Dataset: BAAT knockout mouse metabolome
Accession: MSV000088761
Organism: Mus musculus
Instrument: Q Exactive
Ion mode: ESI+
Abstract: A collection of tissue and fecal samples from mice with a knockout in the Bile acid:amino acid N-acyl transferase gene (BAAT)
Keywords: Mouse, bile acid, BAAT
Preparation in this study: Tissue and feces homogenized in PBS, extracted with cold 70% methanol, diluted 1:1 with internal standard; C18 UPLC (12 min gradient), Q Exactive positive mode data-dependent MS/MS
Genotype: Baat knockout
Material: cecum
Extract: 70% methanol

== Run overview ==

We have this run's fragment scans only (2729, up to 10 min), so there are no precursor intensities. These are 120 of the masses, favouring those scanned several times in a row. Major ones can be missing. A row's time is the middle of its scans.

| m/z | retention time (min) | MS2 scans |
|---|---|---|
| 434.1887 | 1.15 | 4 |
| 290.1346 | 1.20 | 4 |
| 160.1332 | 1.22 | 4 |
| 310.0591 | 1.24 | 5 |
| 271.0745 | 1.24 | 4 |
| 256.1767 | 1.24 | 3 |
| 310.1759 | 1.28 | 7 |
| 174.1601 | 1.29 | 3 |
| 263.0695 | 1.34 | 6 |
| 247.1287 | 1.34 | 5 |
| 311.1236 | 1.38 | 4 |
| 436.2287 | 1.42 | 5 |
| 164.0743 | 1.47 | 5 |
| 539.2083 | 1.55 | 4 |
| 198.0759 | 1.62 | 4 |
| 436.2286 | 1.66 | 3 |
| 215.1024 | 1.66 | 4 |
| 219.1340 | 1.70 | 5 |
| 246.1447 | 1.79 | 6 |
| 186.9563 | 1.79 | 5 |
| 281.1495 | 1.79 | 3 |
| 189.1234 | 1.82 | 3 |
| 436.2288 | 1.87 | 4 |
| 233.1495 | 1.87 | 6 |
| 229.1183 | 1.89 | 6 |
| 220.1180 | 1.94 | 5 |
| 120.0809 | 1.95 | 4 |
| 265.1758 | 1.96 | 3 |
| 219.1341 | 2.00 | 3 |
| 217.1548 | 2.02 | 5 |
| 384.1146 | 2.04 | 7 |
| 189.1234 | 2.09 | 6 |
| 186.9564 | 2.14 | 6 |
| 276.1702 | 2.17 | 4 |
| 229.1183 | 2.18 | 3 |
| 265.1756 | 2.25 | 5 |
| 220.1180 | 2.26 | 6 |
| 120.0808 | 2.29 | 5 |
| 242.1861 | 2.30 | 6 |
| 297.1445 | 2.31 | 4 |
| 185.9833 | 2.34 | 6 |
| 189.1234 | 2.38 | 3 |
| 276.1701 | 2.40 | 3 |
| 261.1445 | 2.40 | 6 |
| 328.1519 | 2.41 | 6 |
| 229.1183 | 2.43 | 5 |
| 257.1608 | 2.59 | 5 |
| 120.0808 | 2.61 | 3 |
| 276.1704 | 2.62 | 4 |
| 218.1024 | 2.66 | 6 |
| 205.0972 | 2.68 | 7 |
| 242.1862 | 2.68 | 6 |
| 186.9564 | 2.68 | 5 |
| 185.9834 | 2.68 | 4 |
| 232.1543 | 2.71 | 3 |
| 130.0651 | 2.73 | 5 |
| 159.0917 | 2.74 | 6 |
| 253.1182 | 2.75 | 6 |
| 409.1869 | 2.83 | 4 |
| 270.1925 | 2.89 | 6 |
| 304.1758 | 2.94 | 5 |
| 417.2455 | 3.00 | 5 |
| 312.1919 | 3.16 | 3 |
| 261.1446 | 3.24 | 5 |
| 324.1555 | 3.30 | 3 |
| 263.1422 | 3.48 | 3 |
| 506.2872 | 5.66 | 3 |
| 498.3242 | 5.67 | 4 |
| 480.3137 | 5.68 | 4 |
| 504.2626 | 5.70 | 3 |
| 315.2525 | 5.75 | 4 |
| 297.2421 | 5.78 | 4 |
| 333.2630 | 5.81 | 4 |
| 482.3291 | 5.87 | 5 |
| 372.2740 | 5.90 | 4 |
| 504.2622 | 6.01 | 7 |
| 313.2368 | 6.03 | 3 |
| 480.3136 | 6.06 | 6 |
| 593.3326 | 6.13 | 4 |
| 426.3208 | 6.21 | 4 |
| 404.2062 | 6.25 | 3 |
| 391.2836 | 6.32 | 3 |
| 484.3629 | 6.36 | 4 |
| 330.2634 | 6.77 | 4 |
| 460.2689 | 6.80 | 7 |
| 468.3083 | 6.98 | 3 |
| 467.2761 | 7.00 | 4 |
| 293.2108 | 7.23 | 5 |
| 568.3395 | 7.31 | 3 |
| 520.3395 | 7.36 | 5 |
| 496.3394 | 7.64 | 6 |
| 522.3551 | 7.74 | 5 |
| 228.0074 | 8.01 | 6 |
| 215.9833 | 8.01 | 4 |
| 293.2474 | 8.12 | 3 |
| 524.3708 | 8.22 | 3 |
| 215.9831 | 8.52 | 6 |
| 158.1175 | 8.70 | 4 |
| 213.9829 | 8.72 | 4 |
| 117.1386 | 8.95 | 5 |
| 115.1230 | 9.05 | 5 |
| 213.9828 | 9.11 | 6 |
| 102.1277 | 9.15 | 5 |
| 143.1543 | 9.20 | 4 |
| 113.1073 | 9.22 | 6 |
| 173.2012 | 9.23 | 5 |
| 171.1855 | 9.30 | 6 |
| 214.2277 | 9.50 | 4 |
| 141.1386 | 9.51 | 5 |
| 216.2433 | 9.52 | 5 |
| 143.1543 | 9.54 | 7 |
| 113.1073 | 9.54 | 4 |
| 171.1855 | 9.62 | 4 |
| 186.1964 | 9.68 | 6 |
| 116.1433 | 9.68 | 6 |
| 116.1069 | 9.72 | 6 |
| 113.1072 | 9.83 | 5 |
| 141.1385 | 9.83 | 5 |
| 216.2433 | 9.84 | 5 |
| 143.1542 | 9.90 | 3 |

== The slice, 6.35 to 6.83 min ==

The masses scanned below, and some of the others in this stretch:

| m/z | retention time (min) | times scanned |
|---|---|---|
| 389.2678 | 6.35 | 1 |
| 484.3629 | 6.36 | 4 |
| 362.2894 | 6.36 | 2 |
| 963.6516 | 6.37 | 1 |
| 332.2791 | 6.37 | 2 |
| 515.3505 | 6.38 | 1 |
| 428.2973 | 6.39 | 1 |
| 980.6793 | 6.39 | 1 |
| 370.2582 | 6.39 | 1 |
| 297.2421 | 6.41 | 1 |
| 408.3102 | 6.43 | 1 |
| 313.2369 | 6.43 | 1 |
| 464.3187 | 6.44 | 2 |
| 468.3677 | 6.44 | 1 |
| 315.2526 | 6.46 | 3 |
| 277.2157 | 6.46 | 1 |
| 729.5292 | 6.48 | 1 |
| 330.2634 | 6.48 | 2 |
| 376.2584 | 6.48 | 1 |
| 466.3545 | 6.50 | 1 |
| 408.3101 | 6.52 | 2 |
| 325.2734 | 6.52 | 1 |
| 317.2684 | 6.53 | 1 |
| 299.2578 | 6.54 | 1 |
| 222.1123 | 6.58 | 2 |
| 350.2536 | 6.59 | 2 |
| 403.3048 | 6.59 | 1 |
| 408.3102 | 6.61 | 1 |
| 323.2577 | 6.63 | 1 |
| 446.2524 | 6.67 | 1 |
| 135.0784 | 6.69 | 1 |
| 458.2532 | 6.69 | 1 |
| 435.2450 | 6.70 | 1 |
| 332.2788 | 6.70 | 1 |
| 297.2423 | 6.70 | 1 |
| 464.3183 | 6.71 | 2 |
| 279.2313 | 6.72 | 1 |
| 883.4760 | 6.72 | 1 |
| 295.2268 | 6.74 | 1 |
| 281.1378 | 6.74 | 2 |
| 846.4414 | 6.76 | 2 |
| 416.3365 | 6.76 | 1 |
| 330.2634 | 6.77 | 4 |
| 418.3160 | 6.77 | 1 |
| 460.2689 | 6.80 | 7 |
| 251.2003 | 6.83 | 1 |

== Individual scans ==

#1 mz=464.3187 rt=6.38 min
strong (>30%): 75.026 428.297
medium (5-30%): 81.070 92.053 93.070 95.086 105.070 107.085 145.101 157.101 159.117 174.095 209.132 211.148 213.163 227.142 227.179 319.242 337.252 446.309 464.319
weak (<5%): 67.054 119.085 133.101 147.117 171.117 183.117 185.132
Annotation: Ion formula probably C27H46NO3S+. (p = 0.89). Class: Steroids and steroid derivatives.
Assigned peaks: m/z 75.026 C3H7S+; m/z 81.070 C6H9+; m/z 92.053 C3H10NS+; m/z 93.070 C7H9+; m/z 95.086 C7H11+; m/z 105.070 C8H9+; m/z 107.085 C8H11+; m/z 119.085 C9H11+; m/z 133.101 C10H13+; m/z 145.101 C11H13+; m/z 157.101 C12H13+; m/z 159.117 C12H15+; m/z 174.095 C8H16NOS+; m/z 183.117 C14H15+; m/z 209.132 C16H17+; m/z 211.148 C16H19+; m/z 213.163 C16H21+; m/z 227.142 C16H19O+; m/z 227.179 C17H23+; m/z 319.242 C24H31+; m/z 337.252 C24H33O+; m/z 428.297 C27H42NOS+ (2 H2O lost); m/z 446.309 C27H44NO2S+ (H2O lost); m/z 464.319 precursor

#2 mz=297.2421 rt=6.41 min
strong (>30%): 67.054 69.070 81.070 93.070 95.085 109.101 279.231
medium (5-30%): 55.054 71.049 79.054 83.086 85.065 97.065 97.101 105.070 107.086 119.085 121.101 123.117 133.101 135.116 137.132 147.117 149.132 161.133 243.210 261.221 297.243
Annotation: Ion formula C18H33O3+; adduct and structure open. (p = 1.00).
Assigned peaks: m/z 55.054 C4H7+; m/z 67.054 C5H7+; m/z 69.070 C5H9+; m/z 71.049 C4H7O+; m/z 79.054 C6H7+; m/z 81.070 C6H9+; m/z 83.086 C6H11+; m/z 85.065 C5H9O+; m/z 93.070 C7H9+; m/z 95.085 C7H11+; m/z 97.065 C6H9O+; m/z 97.101 C7H13+; m/z 105.070 C8H9+; m/z 107.086 C8H11+ (C10H22O3 lost); m/z 109.101 C8H13+ (C10H20O3 lost); m/z 119.085 C9H11+; m/z 121.101 C9H13+ (C9H20O3 lost); m/z 123.117 C9H15+ (C9H18O3 lost); m/z 133.101 C10H13+; m/z 135.116 C10H15+ (C8H18O3 lost); m/z 137.132 C10H17+ (C8H16O3 lost); m/z 147.117 C11H15+; m/z 149.132 C11H17+ (C7H16O3 lost); m/z 161.133 C12H17+; m/z 243.210 C18H27+ (3 H2O lost); m/z 261.221 C18H29O+ (2 H2O lost); m/z 279.231 C18H31O2+ (H2O lost); m/z 297.243 precursor

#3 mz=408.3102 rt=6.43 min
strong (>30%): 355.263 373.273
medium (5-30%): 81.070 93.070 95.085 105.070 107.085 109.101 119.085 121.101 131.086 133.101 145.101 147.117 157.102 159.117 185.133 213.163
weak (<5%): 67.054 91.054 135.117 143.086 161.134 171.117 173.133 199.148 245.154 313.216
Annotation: Ion formula C24H42NO4+; adduct and structure open. (p = 1.00).
Possible structures for C24H38O4 [M+NH4]+ (probability): Apocholic acid, CC(CCC(=O)O)C1CCC2=C3CCC4CC(O)CCC4(C)C3CC(O)C21C, p=37%; 7alpha-hydroxy-3-oxo-5beta-cholan-24-oate, CC(CCC(=O)O)C1CCC2C3C(O)CC4CC(=O)CCC4(C)C3CCC12C, p=7%; other, p=56%
Assigned peaks: m/z 67.054 C5H7+; m/z 81.070 C6H9+; m/z 91.054 C7H7+; m/z 93.070 C7H9+; m/z 95.085 C7H11+; m/z 105.070 C8H9+; m/z 107.085 C8H11+; m/z 109.101 C8H13+; m/z 119.085 C9H11+; m/z 121.101 C9H13+; m/z 131.086 C10H11+; m/z 133.101 C10H13+; m/z 135.117 C10H15+; m/z 145.101 C11H13+; m/z 147.117 C11H15+; m/z 157.102 C12H13+; m/z 159.117 C12H15+; m/z 171.117 C13H15+; m/z 173.133 C13H17+; m/z 185.133 C14H17+; m/z 199.148 C15H19+; m/z 213.163 C16H21+; m/z 313.216 C21H29O2+; m/z 355.263 C24H35O2+ (2 H2O + NH3 lost); m/z 373.273 C24H37O3+ (H2O + NH3 lost)

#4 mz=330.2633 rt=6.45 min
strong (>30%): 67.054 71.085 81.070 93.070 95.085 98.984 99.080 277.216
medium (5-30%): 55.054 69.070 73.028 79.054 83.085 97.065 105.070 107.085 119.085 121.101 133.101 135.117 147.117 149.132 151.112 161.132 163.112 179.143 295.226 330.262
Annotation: Likely formula C18H32O4 ([M+NH4]+, ion C18H36NO4+). (p = 0.91).
Assigned peaks: m/z 55.054 C4H7+; m/z 67.054 C5H7+; m/z 69.070 C5H9+; m/z 71.085 C5H11+; m/z 73.028 C3H5O2+; m/z 79.054 C6H7+; m/z 81.070 C6H9+; m/z 83.085 C6H11+; m/z 93.070 C7H9+; m/z 95.085 C7H11+; m/z 97.065 C6H9O+; m/z 99.080 C6H11O+; m/z 105.070 C8H9+; m/z 107.085 C8H11+; m/z 119.085 C9H11+; m/z 121.101 C9H13+; m/z 133.101 C10H13+; m/z 135.117 C10H15+; m/z 147.117 C11H15+; m/z 149.132 C11H17+; m/z 151.112 C10H15O+; m/z 161.132 C12H17+; m/z 163.112 C11H15O+; m/z 179.143 C12H19O+; m/z 277.216 C18H29O2+ (2 H2O + NH3 lost); m/z 295.226 C18H31O3+ (H2O + NH3 lost); m/z 330.262 precursor

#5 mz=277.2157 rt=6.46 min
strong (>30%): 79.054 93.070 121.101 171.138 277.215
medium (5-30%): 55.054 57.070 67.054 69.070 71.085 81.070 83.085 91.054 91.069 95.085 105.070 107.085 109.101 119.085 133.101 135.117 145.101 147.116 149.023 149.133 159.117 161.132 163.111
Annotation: Appears at about the same time as scan 4, and together they fit one molecule, C18H32O4, as [M+NH4]+ there and [M+H-2H2O]+ here. The ion is then C18H29O2+.
Assigned peaks: m/z 55.054 C4H7+; m/z 57.070 C4H9+; m/z 67.054 C5H7+; m/z 69.070 C5H9+; m/z 71.085 C5H11+; m/z 79.054 C6H7+ (C12H22O2 lost); m/z 81.070 C6H9+ (C12H20O2 lost); m/z 83.085 C6H11+ (C12H18O2 lost); m/z 91.054 C7H7+ (C11H22O2 lost); m/z 93.070 C7H9+ (C11H20O2 lost); m/z 95.085 C7H11+ (C11H18O2 lost); m/z 105.070 C8H9+ (C10H20O2 lost); m/z 107.085 C8H11+ (C10H18O2 lost); m/z 109.101 C8H13+ (C10H16O2 lost); m/z 119.085 C9H11+ (C9H18O2 lost); m/z 121.101 C9H13+ (C9H16O2 lost); m/z 133.101 C10H13+ (C8H16O2 lost); m/z 135.117 C10H15+ (C8H14O2 lost); m/z 145.101 C11H13+ (C7H16O2 lost); m/z 147.116 C11H15+ (C7H14O2 lost); m/z 149.133 C11H17+ (C7H12O2 lost); m/z 159.117 C12H15+ (C6H14O2 lost); m/z 161.132 C12H17+ (C6H12O2 lost); m/z 163.111 C11H15O+ (C7H14O lost); m/z 171.138 C10H19O2+ (C8H10 lost); m/z 277.215 precursor

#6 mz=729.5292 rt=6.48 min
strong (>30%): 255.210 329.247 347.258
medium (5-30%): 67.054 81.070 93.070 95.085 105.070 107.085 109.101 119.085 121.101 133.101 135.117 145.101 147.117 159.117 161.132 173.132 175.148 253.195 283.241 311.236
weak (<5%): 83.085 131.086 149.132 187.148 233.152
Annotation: Ion formula probably C44H73O8+. (p = 0.67).
Assigned peaks: m/z 67.054 C5H7+; m/z 81.070 C6H9+; m/z 93.070 C7H9+; m/z 95.085 C7H11+; m/z 105.070 C8H9+; m/z 107.085 C8H11+; m/z 109.101 C8H13+; m/z 119.085 C9H11+; m/z 121.101 C9H13+; m/z 133.101 C10H13+; m/z 135.117 C10H15+; m/z 145.101 C11H13+; m/z 147.117 C11H15+; m/z 159.117 C12H15+; m/z 161.132 C12H17+; m/z 173.132 C13H17+; m/z 175.148 C13H19+; m/z 187.148 C14H19+; m/z 253.195 C19H25+; m/z 255.210 C19H27+; m/z 283.241 C21H31+; m/z 311.236 C22H31O+; m/z 329.247 C22H33O2+; m/z 347.258 C22H35O3+

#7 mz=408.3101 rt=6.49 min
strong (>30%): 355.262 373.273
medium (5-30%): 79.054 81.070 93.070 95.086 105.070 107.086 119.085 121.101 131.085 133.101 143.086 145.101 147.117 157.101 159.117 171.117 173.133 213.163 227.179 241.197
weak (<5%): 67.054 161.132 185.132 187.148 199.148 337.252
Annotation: Ion formula C24H42NO4+; adduct and structure open. (p = 1.00).
Possible structures for C24H38O4 [M+NH4]+ (probability): Apocholic acid, CC(CCC(=O)O)C1CCC2=C3CCC4CC(O)CCC4(C)C3CC(O)C21C, p=37%; 7alpha-hydroxy-3-oxo-5beta-cholan-24-oate, CC(CCC(=O)O)C1CCC2C3C(O)CC4CC(=O)CCC4(C)C3CCC12C, p=7%; other, p=56%
Assigned peaks: m/z 67.054 C5H7+; m/z 79.054 C6H7+; m/z 81.070 C6H9+; m/z 93.070 C7H9+; m/z 95.086 C7H11+; m/z 105.070 C8H9+; m/z 107.086 C8H11+; m/z 119.085 C9H11+; m/z 121.101 C9H13+; m/z 131.085 C10H11+; m/z 133.101 C10H13+; m/z 143.086 C11H11+; m/z 145.101 C11H13+; m/z 147.117 C11H15+; m/z 157.101 C12H13+; m/z 159.117 C12H15+; m/z 161.132 C12H17+; m/z 171.117 C13H15+; m/z 173.133 C13H17+; m/z 185.132 C14H17+; m/z 187.148 C14H19+; m/z 199.148 C15H19+; m/z 213.163 C16H21+; m/z 337.252 C24H33O+; m/z 355.262 C24H35O2+ (2 H2O + NH3 lost); m/z 373.273 C24H37O3+ (H2O + NH3 lost)

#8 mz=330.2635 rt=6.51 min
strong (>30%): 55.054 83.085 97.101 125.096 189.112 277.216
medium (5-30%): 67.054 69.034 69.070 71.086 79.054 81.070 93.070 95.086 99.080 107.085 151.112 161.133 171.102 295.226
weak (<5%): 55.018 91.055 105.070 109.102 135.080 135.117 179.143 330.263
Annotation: Ion formula C18H36NO4+; adduct and structure open. (p = 1.00). Class: Fatty Acyls.
Assigned peaks: m/z 55.018 C3H3O+; m/z 55.054 C4H7+; m/z 67.054 C5H7+; m/z 69.034 C4H5O+; m/z 69.070 C5H9+; m/z 71.086 C5H11+; m/z 79.054 C6H7+; m/z 81.070 C6H9+; m/z 83.085 C6H11+; m/z 91.055 C7H7+; m/z 93.070 C7H9+; m/z 95.086 C7H11+; m/z 97.101 C7H13+; m/z 99.080 C6H11O+; m/z 105.070 C8H9+; m/z 107.085 C8H11+; m/z 109.102 C8H13+; m/z 125.096 C8H13O+; m/z 151.112 C10H15O+; m/z 161.133 C12H17+; m/z 171.102 C9H15O3+ (C9H21NO lost); m/z 179.143 C12H19O+; m/z 189.112 C9H17O4+ (C9H19N lost); m/z 277.216 C18H29O2+ (2 H2O + NH3 lost); m/z 295.226 C18H31O3+ (H2O + NH3 lost); m/z 330.263 precursor

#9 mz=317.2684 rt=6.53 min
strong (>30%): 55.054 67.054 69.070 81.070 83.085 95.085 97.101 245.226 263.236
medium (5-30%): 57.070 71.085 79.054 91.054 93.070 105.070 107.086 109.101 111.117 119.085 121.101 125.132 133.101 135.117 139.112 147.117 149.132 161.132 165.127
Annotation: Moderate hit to 9,10-Dihydroxystearic acid, CCCCCCCCC(O)C(O)CCCCCCCC(=O)O; C18H36O4 as [M+H]+. The formula is firmer than the structure. The spectrum does not place double bonds or branches.
Assigned peaks: m/z 55.054 C4H7+; m/z 57.070 C4H9+; m/z 67.054 C5H7+; m/z 69.070 C5H9+; m/z 71.085 C5H11+; m/z 81.070 C6H9+; m/z 83.085 C6H11+; m/z 95.085 C7H11+; m/z 97.101 C7H13+; m/z 109.101 C8H13+; m/z 263.236 C18H31O+ (3 H2O lost)

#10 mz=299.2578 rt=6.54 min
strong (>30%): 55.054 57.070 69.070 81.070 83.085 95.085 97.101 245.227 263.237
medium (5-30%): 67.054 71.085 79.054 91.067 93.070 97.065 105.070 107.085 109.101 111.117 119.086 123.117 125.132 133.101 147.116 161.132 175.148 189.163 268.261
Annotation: Comes out with scan 9, and together they fit one molecule, C18H36O4, as [M+H]+ there and [M+H-H2O]+ here. That would make the ion C18H35O3+.
Assigned peaks: m/z 55.054 C4H7+; m/z 57.070 C4H9+; m/z 67.054 C5H7+; m/z 69.070 C5H9+; m/z 71.085 C5H11+; m/z 79.054 C6H7+; m/z 81.070 C6H9+; m/z 83.085 C6H11+; m/z 93.070 C7H9+; m/z 95.085 C7H11+; m/z 97.065 C6H9O+; m/z 97.101 C7H13+; m/z 105.070 C8H9+; m/z 107.085 C8H11+; m/z 109.101 C8H13+ (C10H22O3 lost); m/z 111.117 C8H15+ (C10H20O3 lost); m/z 119.086 C9H11+; m/z 123.117 C9H15+ (C9H20O3 lost); m/z 125.132 C9H17+ (C9H18O3 lost); m/z 133.101 C10H13+; m/z 147.116 C11H15+; m/z 161.132 C12H17+; m/z 263.237 C18H31O+ (2 H2O lost)

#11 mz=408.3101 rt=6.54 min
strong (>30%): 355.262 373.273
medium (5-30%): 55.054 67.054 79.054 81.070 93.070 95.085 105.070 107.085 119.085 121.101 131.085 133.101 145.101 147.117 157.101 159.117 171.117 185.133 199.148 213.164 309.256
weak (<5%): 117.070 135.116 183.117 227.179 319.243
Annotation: Ion formula C24H42NO4+; adduct and structure open. (p = 1.00). Class: Steroids and steroid derivatives.
Possible structures for C24H38O4 [M+NH4]+ (probability): Apocholic acid, CC(CCC(=O)O)C1CCC2=C3CCC4CC(O)CCC4(C)C3CC(O)C21C, p=37%; 7alpha-hydroxy-3-oxo-5beta-cholan-24-oate, CC(CCC(=O)O)C1CCC2C3C(O)CC4CC(=O)CCC4(C)C3CCC12C, p=7%; other, p=56%
Assigned peaks: m/z 55.054 C4H7+; m/z 67.054 C5H7+; m/z 79.054 C6H7+; m/z 81.070 C6H9+; m/z 93.070 C7H9+; m/z 95.085 C7H11+; m/z 105.070 C8H9+; m/z 107.085 C8H11+; m/z 117.070 C9H9+; m/z 119.085 C9H11+; m/z 121.101 C9H13+; m/z 131.085 C10H11+; m/z 133.101 C10H13+; m/z 135.116 C10H15+; m/z 145.101 C11H13+; m/z 147.117 C11H15+; m/z 157.101 C12H13+; m/z 159.117 C12H15+; m/z 171.117 C13H15+; m/z 183.117 C14H15+; m/z 185.133 C14H17+; m/z 199.148 C15H19+; m/z 213.164 C16H21+; m/z 319.243 C24H31+; m/z 355.262 C24H35O2+ (2 H2O + NH3 lost); m/z 373.273 C24H37O3+ (H2O + NH3 lost)

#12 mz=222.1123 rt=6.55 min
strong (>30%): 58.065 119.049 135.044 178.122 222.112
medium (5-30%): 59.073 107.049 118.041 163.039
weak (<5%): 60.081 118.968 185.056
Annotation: Ion formula C12H16NO3+; adduct and structure open. (p = 1.00).
Assigned peaks: m/z 58.065 C3H8N+ (C9H8O3 lost); m/z 60.081 C3H10N+ (C9H6O3 lost); m/z 107.049 C7H7O+ (C5H9NO2 lost); m/z 118.041 C8H6O+•; m/z 119.049 C8H7O+ (C4H9NO2 lost); m/z 135.044 C8H7O2+ (C4H9NO lost); m/z 163.039 C9H7O3+ (C3H9N lost); m/z 178.122 C11H16NO+ (CO2 lost); m/z 222.112 precursor

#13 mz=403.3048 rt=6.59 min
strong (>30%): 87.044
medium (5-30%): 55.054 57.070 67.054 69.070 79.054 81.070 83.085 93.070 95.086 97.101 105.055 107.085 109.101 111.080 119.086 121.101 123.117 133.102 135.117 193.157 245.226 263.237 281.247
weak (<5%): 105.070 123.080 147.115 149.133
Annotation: Likely formula C22H42O6 ([M+H]+, ion C22H43O6+). (p = 0.77).
Assigned peaks: m/z 55.054 C4H7+; m/z 57.070 C4H9+; m/z 67.054 C5H7+; m/z 69.070 C5H9+; m/z 79.054 C6H7+; m/z 81.070 C6H9+; m/z 83.085 C6H11+; m/z 87.044 C4H7O2+; m/z 93.070 C7H9+; m/z 95.086 C7H11+; m/z 97.101 C7H13+; m/z 105.055 C4H9O3+; m/z 105.070 C8H9+; m/z 107.085 C8H11+; m/z 109.101 C8H13+; m/z 111.080 C7H11O+; m/z 119.086 C9H11+; m/z 121.101 C9H13+; m/z 123.080 C8H11O+; m/z 123.117 C9H15+; m/z 133.102 C10H13+; m/z 135.117 C10H15+; m/z 149.133 C11H17+; m/z 281.247 C18H33O2+ (C4H10O4 lost)

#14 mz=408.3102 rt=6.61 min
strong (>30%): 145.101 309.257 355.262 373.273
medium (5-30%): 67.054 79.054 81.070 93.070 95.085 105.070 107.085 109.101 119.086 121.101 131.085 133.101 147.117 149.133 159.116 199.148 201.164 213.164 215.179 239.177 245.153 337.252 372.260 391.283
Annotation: Level 2: 12-Ketolithocholic acid | C24H38O4 | [M+NH4]+ | C12CCC3C(CC(=O)C4(C)C(C(C)CCC(=O)O)CCC34)C1(C)CCC(O)C2.
Assigned peaks: m/z 67.054 C5H7+; m/z 79.054 C6H7+; m/z 81.070 C6H9+; m/z 93.070 C7H9+; m/z 95.085 C7H11+; m/z 105.070 C8H9+; m/z 107.085 C8H11+; m/z 109.101 C8H13+; m/z 119.086 C9H11+; m/z 121.101 C9H13+; m/z 131.085 C10H11+; m/z 133.101 C10H13+; m/z 145.101 C11H13+; m/z 147.117 C11H15+; m/z 149.133 C11H17+; m/z 159.116 C12H15+; m/z 199.148 C15H19+; m/z 201.164 C15H21+; m/z 213.164 C16H21+; m/z 215.179 C16H23+ (C8H19NO4 lost); m/z 309.257 C23H33+; m/z 337.252 C24H33O+; m/z 355.262 C24H35O2+ (2 H2O + NH3 lost); m/z 373.273 C24H37O3+ (H2O + NH3 lost); m/z 391.283 C24H39O4+ (NH3 lost)

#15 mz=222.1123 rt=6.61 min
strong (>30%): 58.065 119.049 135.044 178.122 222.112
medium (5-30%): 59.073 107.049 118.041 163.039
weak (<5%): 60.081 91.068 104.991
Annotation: Ion formula C12H16NO3+; adduct and structure open. (p = 1.00).
Assigned peaks: m/z 58.065 C3H8N+ (C9H8O3 lost); m/z 60.081 C3H10N+ (C9H6O3 lost); m/z 107.049 C7H7O+ (C5H9NO2 lost); m/z 118.041 C8H6O+•; m/z 119.049 C8H7O+ (C4H9NO2 lost); m/z 135.044 C8H7O2+ (C4H9NO lost); m/z 163.039 C9H7O3+ (C3H9N lost); m/z 178.122 C11H16NO+ (CO2 lost); m/z 222.112 precursor

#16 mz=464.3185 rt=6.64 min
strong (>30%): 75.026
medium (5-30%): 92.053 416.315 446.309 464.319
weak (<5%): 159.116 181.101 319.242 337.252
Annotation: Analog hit: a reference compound | CSCCNC1CCC2(C)C(C1)CC(O)C1C2CC(O)C2(C)C(C(C)CCC(=O)O)CCC12 | [M+H]+ | delta -18.0106 | -H2O. (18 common, 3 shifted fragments) That gives C27H46NO3S+. The formula is firmer than the structure.
Assigned peaks: m/z 75.026 C3H7S+; m/z 92.053 C3H10NS+; m/z 159.116 C12H15+; m/z 319.242 C24H31+; m/z 337.252 C24H33O+; m/z 446.309 C27H44NO2S+ (H2O lost); m/z 464.319 precursor

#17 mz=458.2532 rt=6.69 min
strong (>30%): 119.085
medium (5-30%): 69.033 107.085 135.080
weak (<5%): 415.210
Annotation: Formula only (level 4): ion C26H36NO6+; adduct uncertain.
Assigned peaks: m/z 69.033 C4H5O+; m/z 107.085 C8H11+; m/z 119.085 C9H11+; m/z 135.080 C9H11O+; m/z 415.210 C24H31O6+ (C2H5N lost)

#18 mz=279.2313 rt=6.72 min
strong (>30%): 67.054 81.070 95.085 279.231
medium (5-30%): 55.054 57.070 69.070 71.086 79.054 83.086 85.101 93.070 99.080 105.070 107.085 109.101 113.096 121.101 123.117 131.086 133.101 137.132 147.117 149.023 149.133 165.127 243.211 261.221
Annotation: Ion formula C18H31O2+; adduct and structure open. (p = 1.00). Class: Fatty Acyls.
Assigned peaks: m/z 55.054 C4H7+; m/z 57.070 C4H9+; m/z 67.054 C5H7+; m/z 69.070 C5H9+; m/z 71.086 C5H11+; m/z 79.054 C6H7+; m/z 81.070 C6H9+ (C12H22O2 lost); m/z 83.086 C6H11+ (C12H20O2 lost); m/z 85.101 C6H13+ (C12H18O2 lost); m/z 93.070 C7H9+ (C11H22O2 lost); m/z 95.085 C7H11+ (C11H20O2 lost); m/z 99.080 C6H11O+ (C12H20O lost); m/z 105.070 C8H9+ (C10H22O2 lost); m/z 107.085 C8H11+ (C10H20O2 lost); m/z 109.101 C8H13+ (C10H18O2 lost); m/z 113.096 C7H13O+ (C11H18O lost); m/z 121.101 C9H13+ (C9H18O2 lost); m/z 123.117 C9H15+ (C9H16O2 lost); m/z 131.086 C10H11+; m/z 133.101 C10H13+ (C8H18O2 lost); m/z 137.132 C10H17+ (C8H14O2 lost); m/z 147.117 C11H15+ (C7H16O2 lost); m/z 149.133 C11H17+ (C7H14O2 lost); m/z 165.127 C11H17O+ (C7H14O lost); m/z 243.211 C18H27+ (2 H2O lost); m/z 261.221 C18H29O+ (H2O lost); m/z 279.231 precursor

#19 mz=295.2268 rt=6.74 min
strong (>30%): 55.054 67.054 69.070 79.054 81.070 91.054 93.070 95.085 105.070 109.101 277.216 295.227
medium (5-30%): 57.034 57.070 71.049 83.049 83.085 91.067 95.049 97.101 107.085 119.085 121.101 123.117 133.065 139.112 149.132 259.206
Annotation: Ion formula C18H31O3+; adduct and structure open. (p = 1.00).
Assigned peaks: m/z 55.054 C4H7+; m/z 57.034 C3H5O+; m/z 57.070 C4H9+; m/z 67.054 C5H7+; m/z 69.070 C5H9+; m/z 71.049 C4H7O+; m/z 79.054 C6H7+; m/z 81.070 C6H9+; m/z 83.049 C5H7O+; m/z 83.085 C6H11+; m/z 91.054 C7H7+; m/z 93.070 C7H9+; m/z 95.049 C6H7O+; m/z 95.085 C7H11+; m/z 97.101 C7H13+ (C11H18O3 lost); m/z 105.070 C8H9+ (C10H22O3 lost); m/z 107.085 C8H11+ (C10H20O3 lost); m/z 109.101 C8H13+ (C10H18O3 lost); m/z 119.085 C9H11+ (C9H20O3 lost); m/z 121.101 C9H13+ (C9H18O3 lost); m/z 123.117 C9H15+ (C9H16O3 lost); m/z 133.065 C9H9O+; m/z 139.112 C9H15O+ (C9H16O2 lost); m/z 149.132 C11H17+ (C7H14O3 lost); m/z 259.206 C18H27O+ (2 H2O lost); m/z 277.216 C18H29O2+ (H2O lost); m/z 295.227 precursor

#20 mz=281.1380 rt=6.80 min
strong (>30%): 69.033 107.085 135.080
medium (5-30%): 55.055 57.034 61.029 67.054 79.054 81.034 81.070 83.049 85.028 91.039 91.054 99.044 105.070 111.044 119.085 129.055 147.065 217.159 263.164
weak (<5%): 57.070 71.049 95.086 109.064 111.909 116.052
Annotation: Ion formula C15H21O5+; adduct and structure open. (p = 1.00).
Possible structures for C15H22O6 [M+H-H2O]+ (probability): Cc1ccc(C2OC(CO)C(O)C(C(O)CO)O2)cc1C, p=27%; Cc1ccc(C2OCC(O)C(C(O)C(O)CO)O2)cc1C, p=9%; Cc1ccc(C2OCC(O)C(C(O)C(O)CO)O2)c(C)c1, p=7%; other, p=57%
Assigned peaks: m/z 55.055 C4H7+; m/z 57.034 C3H5O+; m/z 61.029 C2H5O2+; m/z 67.054 C5H7+; m/z 69.033 C4H5O+; m/z 71.049 C4H7O+; m/z 79.054 C6H7+; m/z 81.034 C5H5O+; m/z 81.070 C6H9+; m/z 83.049 C5H7O+ (C10H14O4 lost); m/z 85.028 C4H5O2+ (C11H16O3 lost); m/z 91.039 C3H7O3+ (C12H14O2 lost); m/z 91.054 C7H7+ (C8H14O5 lost); m/z 95.086 C7H11+ (C8H10O5 lost); m/z 99.044 C5H7O2+ (C10H14O3 lost); m/z 105.070 C8H9+ (C7H12O5 lost); m/z 107.085 C8H11+ (C7H10O5 lost); m/z 111.044 C6H7O2+ (C9H14O3 lost); m/z 119.085 C9H11+ (C6H10O5 lost); m/z 129.055 C6H9O3+ (C9H12O2 lost); m/z 135.080 C9H11O+ (C6H10O4 lost); m/z 147.065 C6H11O4+ (C9H10O lost)

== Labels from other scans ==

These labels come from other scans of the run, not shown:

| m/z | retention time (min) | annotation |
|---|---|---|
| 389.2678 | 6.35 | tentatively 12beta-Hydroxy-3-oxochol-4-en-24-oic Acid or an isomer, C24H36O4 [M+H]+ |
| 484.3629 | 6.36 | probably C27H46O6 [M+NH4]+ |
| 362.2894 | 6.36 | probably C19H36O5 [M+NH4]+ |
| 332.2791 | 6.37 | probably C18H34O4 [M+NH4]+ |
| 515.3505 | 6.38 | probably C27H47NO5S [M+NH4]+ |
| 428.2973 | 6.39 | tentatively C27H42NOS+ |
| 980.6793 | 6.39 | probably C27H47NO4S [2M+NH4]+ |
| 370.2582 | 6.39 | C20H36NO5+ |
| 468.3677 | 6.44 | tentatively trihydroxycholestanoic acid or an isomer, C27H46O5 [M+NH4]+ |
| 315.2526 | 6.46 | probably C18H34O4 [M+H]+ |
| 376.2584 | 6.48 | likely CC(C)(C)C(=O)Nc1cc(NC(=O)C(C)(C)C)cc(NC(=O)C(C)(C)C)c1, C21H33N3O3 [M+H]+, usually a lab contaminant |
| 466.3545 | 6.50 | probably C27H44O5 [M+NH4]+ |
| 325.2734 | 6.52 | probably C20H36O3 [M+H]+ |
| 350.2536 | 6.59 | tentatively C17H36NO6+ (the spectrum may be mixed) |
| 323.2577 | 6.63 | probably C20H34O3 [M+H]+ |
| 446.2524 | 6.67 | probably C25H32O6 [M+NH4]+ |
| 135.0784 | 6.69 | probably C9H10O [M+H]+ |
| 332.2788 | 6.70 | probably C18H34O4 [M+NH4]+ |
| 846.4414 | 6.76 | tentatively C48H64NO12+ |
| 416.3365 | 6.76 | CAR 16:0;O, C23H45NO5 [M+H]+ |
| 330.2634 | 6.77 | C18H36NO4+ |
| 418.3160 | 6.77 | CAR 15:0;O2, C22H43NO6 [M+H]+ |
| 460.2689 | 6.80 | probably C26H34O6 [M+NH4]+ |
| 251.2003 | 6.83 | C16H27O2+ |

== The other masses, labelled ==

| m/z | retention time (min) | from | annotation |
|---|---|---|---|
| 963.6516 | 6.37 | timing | probably [2M+H]+ of the molecule that gives 980.6793 (C27H47NO4S) |
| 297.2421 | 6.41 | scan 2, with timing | probably [M+H-H2O]+ of the molecule that gives 315.2526 (C18H34O4) |
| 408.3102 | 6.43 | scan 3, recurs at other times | C24H42NO4+ (perhaps background, or a peak's tail) |
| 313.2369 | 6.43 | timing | probably [M+H]+ of the molecule that gives 330.2634 (C18H32O4) |
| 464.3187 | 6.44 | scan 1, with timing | probably [M+H-H2O]+ of the molecule that gives 980.6793 (C27H47NO4S) |
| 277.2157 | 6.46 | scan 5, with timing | probably [M+H-2H2O]+ of the molecule that gives 330.2634 (C18H32O4) |
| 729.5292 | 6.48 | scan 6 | tentatively C44H73O8+ |
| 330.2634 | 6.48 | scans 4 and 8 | probably C18H32O4 [M+NH4]+ |
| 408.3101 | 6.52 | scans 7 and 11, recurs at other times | C24H42NO4+ (perhaps background, or a peak's tail) |
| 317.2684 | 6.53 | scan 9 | tentatively 9,10-Dihydroxystearic acid or an isomer, C18H36O4 [M+H]+ |
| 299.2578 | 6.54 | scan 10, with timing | probably [M+H-H2O]+ of the molecule that gives 317.2684 (tentatively 9,10-Dihydroxystearic acid or an isomer) |
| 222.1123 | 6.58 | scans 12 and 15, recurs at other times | C12H16NO3+ (perhaps background, or a peak's tail) |
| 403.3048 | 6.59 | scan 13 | probably C22H42O6 [M+H]+ |
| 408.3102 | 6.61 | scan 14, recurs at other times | putatively 12-Ketolithocholic acid, C24H38O4 [M+NH4]+ (perhaps background, or a peak's tail) |
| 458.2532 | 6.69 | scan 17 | C26H36NO6+ |
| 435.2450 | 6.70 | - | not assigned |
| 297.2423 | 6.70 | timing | probably [M+H-H2O]+ of the molecule that gives 332.2788 (C18H34O4) |
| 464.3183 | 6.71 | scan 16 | C27H46NO3S+ |
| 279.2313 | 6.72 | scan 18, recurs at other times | C18H31O2+ (perhaps background, or a peak's tail) |
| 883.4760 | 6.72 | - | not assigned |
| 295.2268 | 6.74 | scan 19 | C18H31O3+ |
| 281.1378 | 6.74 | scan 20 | C15H21O5+ |

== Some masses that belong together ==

- At 6.39 min, 3 masses probably come from one molecule, C27H47NO4S: 980.6793 [2M+NH4]+, 464.3187 [M+H-H2O]+ and 963.6516 [2M+H]+.
- At 6.46 min, 2 masses probably come from one molecule, C18H34O4: 315.2526 [M+H]+ and 297.2421 [M+H-H2O]+.
- At 6.48 min, 3 masses probably come from one molecule, C18H32O4: 330.2634 [M+NH4]+, 313.2369 [M+H]+ and 277.2157 [M+H-2H2O]+.
- At 6.53 min, 2 masses probably come from one molecule, tentatively 9,10-Dihydroxystearic acid or an isomer (C18H36O4): 317.2684 [M+H]+ and 299.2578 [M+H-H2O]+.
- At 6.70 min, 2 masses probably come from one molecule, C18H34O4: 332.2788 [M+NH4]+ and 297.2423 [M+H-H2O]+.